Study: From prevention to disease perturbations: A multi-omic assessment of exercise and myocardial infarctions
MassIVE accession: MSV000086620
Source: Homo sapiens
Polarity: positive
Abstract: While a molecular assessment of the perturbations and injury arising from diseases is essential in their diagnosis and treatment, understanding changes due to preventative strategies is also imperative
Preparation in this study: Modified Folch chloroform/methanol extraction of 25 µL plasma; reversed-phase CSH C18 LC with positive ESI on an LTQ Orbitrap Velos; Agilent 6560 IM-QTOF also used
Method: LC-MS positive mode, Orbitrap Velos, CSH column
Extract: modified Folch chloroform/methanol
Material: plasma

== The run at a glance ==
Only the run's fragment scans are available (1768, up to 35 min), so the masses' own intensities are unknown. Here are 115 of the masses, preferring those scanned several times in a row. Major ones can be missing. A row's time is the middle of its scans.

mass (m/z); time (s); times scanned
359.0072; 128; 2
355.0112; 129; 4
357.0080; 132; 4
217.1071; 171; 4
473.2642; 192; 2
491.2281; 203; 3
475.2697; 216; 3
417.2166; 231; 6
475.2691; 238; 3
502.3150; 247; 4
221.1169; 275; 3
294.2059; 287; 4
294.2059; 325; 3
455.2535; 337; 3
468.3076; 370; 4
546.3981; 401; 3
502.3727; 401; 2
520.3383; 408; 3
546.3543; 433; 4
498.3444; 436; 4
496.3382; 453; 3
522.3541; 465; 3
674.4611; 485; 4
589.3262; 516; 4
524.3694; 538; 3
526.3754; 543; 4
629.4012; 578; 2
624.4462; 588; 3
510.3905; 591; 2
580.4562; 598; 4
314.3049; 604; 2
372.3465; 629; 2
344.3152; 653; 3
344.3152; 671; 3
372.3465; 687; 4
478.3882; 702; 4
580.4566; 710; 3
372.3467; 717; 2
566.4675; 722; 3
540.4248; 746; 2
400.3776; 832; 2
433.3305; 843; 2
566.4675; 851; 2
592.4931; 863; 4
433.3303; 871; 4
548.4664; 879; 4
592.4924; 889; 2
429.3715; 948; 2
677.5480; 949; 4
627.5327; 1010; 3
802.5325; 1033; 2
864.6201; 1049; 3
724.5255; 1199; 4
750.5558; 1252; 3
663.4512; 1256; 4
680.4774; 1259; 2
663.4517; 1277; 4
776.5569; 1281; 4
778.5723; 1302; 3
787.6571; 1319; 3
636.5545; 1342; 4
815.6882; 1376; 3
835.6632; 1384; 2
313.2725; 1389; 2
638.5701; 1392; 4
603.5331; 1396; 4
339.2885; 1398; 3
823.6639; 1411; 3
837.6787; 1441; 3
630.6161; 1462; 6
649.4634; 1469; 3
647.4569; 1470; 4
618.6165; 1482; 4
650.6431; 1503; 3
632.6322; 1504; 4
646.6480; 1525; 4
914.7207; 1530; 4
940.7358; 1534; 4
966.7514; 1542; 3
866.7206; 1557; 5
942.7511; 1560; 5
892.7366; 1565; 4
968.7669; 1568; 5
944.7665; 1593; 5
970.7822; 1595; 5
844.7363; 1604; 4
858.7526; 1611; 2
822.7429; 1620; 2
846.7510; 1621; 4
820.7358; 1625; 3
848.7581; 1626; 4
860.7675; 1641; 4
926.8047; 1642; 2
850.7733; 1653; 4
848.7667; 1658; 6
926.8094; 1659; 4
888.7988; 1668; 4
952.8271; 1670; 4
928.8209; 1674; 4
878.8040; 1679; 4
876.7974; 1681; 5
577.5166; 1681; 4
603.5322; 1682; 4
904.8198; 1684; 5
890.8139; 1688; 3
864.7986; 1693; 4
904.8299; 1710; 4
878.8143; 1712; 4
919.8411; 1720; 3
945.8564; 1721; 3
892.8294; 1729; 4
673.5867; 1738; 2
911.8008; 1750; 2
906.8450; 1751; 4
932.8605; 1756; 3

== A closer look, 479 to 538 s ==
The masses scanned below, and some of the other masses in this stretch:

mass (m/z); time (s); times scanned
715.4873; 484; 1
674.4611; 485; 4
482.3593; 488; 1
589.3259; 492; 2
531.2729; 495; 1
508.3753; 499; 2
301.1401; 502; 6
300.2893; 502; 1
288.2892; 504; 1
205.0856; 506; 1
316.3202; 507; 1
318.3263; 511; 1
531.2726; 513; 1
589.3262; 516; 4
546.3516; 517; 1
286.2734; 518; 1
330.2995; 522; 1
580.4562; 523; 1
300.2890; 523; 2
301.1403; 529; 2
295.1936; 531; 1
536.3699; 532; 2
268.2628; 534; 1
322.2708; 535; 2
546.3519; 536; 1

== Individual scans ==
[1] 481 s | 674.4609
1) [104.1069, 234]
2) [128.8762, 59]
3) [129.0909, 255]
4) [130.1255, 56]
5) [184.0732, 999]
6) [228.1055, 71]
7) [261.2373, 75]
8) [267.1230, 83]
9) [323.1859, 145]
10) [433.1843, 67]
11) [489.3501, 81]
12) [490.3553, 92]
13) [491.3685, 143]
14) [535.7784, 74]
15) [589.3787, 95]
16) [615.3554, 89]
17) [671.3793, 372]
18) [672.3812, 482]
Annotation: Fragments with one fitting formula: 129.0909 C7H13O2+, 104.1069 C5H14NO+.

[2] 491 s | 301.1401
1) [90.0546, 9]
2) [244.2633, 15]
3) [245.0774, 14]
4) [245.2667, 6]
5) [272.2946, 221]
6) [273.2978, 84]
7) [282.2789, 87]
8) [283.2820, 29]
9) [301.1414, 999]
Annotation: The ion is C16H22NaO4+. Another ion of the same compound would help confirm this.

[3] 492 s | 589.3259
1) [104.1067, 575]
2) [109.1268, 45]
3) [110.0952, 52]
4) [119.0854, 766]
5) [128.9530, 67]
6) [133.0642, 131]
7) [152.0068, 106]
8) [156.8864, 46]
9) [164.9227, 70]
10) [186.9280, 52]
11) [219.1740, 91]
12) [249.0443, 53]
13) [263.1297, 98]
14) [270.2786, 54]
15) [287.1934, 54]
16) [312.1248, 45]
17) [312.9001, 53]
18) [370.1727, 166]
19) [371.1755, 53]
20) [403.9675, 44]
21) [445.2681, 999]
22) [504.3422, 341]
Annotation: Fragments with one fitting formula: 119.0854 C9H11+, 104.1067 C5H14NO+.

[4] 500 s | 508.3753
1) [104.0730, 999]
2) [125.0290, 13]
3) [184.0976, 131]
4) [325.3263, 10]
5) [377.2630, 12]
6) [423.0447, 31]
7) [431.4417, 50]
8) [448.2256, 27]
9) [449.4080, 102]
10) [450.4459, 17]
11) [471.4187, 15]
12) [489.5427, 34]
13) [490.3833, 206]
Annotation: Tentative composition C26H55NO6P+. A better scan would help confirm this. Some main peaks are unassigned, so the spectrum may be mixed.

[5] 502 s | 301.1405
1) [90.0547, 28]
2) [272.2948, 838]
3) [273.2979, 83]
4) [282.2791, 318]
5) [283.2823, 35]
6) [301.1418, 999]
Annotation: The ion is C16H22NaO4+. Another ion of the same compound would help confirm this.

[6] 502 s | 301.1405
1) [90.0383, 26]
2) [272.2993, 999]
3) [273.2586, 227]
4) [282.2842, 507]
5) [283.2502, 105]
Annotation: The ion is C16H22NaO4+. Another ion of the same compound would help confirm this. Some main peaks are unassigned, so the spectrum may be mixed.

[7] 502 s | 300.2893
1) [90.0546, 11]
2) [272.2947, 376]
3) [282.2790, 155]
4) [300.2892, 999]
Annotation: Ion C18H38NO2+, likely [M+H]+ of C18H37NO2; structure open. Estimated probability 0.77.
Fragment ions: 272.2947 = C17H38NO+; 282.2790 = C18H36NO+; 300.2892 = C18H38NO2+ precursor

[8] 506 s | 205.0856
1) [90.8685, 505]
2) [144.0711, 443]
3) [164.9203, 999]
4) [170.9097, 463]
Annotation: Tentative composition C12H13O3+. A better scan would help confirm this.

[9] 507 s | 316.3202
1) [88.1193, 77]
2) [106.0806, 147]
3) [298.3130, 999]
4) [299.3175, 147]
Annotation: The ion is C19H42NO2+.

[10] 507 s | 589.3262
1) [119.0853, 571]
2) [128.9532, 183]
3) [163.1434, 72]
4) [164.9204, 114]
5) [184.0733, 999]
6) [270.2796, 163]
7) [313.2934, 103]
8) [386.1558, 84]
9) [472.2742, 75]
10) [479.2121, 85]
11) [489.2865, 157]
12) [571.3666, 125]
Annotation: Fragments with one fitting formula: 163.1434 C7H19N2O2+, 119.0853 C9H11+.

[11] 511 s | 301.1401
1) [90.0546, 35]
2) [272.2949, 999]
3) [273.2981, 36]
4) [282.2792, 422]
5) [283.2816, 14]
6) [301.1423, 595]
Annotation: The ion is C16H22NaO4+. Another ion of the same compound would help confirm this.

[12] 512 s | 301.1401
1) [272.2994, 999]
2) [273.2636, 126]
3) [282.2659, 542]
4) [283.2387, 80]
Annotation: Tentative composition C16H22NaO4+. Some main peaks are unassigned, so the spectrum may be mixed.

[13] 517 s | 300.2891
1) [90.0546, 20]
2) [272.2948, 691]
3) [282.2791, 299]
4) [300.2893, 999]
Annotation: Ion C18H38NO2+, likely [M+H]+ of C18H37NO2; structure open. Estimated probability 0.77.
Fragment ions: 272.2948 = C17H38NO+; 282.2791 = C18H36NO+; 300.2893 = C18H38NO2+ precursor

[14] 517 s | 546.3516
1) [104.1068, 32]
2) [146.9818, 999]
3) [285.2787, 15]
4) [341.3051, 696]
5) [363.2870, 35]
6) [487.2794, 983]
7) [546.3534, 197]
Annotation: Likely the lipid LPC 18:0 (C26H54NO7P, [M+Na]+). Estimated probability 0.74.
Fragment ions: 146.9818 = C2H5NaO4P+; 341.3051 = C21H41O3+; 487.2794 = C23H45NaO7P+; 546.3534 = C26H54NNaO7P+ precursor

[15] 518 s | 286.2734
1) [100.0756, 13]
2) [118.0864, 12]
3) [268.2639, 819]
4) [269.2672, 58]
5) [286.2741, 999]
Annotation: Ion C17H36NO2+, likely [M+H]+ of C17H35NO2; structure open. Estimated probability 0.91.
Fragment ions: 268.2639 = C17H34NO+; 286.2741 = C17H36NO2+ precursor

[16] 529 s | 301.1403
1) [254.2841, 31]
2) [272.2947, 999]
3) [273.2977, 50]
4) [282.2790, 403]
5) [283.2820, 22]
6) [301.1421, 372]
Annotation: The ion is C16H22NaO4+. Another ion of the same compound would help confirm this.

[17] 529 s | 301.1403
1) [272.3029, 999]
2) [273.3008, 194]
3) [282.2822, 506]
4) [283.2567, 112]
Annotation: Tentative composition C16H22NaO4+. Some main peaks are unassigned, so the spectrum may be mixed.

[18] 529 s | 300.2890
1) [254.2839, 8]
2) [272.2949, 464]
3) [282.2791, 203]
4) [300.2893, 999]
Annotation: Ion C18H38NO2+, likely [M+H]+ of C18H37NO2; structure open. Estimated probability 0.85.
Fragment ions: 272.2949 = C17H38NO+; 282.2791 = C18H36NO+; 300.2893 = C18H38NO2+ precursor

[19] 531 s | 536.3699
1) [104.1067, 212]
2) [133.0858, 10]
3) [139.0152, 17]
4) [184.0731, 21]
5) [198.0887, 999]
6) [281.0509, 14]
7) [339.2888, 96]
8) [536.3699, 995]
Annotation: The ion is C27H55NO7P+. Estimated probability 0.99. Likely class: Glycerophospholipids.
Candidates for C27H55NO7P [M]+, with the chance of each: CCCCCCCCC=CCCCCCCCC(=O)OCC(O)COP(=O)(OC)OCC[N+](C)(C)C, p=0.47; CCCCCCCCC=CCCCCCCCC(=O)OC(CO)COP(=O)(OC)OCC[N+](C)(C)C (in silico), p=0.05; something else, p=0.48
Fragment ions: 104.1067 = C5H14NO+; 198.0887 = C6H17NO4P+; 339.2888 = C21H39O3+; 536.3699 = C27H55NO7P+ precursor

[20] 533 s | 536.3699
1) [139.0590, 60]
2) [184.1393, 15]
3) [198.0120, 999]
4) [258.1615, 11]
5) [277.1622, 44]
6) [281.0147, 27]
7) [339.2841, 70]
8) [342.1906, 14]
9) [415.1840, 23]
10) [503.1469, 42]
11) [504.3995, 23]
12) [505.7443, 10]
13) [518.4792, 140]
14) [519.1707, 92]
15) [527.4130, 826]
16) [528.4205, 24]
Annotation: The ion is C27H55NO7P+. A better scan would help confirm this.

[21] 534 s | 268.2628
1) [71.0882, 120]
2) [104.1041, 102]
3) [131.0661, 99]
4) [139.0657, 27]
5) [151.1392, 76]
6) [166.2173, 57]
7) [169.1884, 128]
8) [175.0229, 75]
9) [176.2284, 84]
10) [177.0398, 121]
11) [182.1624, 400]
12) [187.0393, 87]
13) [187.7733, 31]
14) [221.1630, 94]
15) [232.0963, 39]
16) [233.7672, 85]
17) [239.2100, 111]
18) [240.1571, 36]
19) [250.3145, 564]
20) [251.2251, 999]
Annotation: Tentative composition C17H34NO+. Some main peaks are unassigned, so the spectrum may be mixed.

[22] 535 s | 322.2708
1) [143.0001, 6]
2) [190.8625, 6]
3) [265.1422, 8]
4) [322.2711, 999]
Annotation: The ion is C18H37NNaO2+. Another ion of the same compound would help confirm this.

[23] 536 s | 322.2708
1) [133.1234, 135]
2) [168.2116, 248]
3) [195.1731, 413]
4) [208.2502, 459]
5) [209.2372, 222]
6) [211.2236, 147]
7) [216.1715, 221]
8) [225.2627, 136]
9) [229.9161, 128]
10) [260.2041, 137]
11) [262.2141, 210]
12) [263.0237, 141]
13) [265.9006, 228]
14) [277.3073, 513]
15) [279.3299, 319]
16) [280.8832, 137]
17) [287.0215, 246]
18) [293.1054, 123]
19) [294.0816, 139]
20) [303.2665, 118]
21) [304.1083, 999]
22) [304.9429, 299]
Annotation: The ion is C18H37NNaO2+. Another ion of the same compound would help confirm this.

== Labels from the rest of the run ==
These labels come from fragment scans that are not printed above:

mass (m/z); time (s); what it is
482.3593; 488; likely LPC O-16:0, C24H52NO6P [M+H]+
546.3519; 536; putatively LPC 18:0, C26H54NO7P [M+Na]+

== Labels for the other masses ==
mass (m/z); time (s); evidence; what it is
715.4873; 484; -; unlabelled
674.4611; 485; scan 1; unlabelled
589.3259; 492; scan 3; unlabelled
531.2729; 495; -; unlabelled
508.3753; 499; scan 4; tentatively C26H55NO6P+ (the spectrum may be mixed)
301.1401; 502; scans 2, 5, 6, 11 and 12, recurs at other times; probably C16H22NaO4+ (perhaps background, or a peak's tail)
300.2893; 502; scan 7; probably C18H37NO2 [M+H]+
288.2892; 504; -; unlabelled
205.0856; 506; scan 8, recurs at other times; tentatively C12H13O3+ (perhaps background, or a peak's tail)
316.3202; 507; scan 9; probably C19H42NO2+
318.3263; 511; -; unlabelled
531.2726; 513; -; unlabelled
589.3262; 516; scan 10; unlabelled
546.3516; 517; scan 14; likely LPC 18:0, C26H54NO7P [M+Na]+
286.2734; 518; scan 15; probably C17H35NO2 [M+H]+
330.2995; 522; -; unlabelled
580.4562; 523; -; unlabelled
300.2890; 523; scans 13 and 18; probably C18H37NO2 [M+H]+
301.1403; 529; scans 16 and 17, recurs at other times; probably C16H22NaO4+ (perhaps background, or a peak's tail)
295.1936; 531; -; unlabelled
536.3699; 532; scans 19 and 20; C27H55NO7P+
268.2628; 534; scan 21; tentatively C17H34NO+ (the spectrum may be mixed)
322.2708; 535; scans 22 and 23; probably C18H37NNaO2+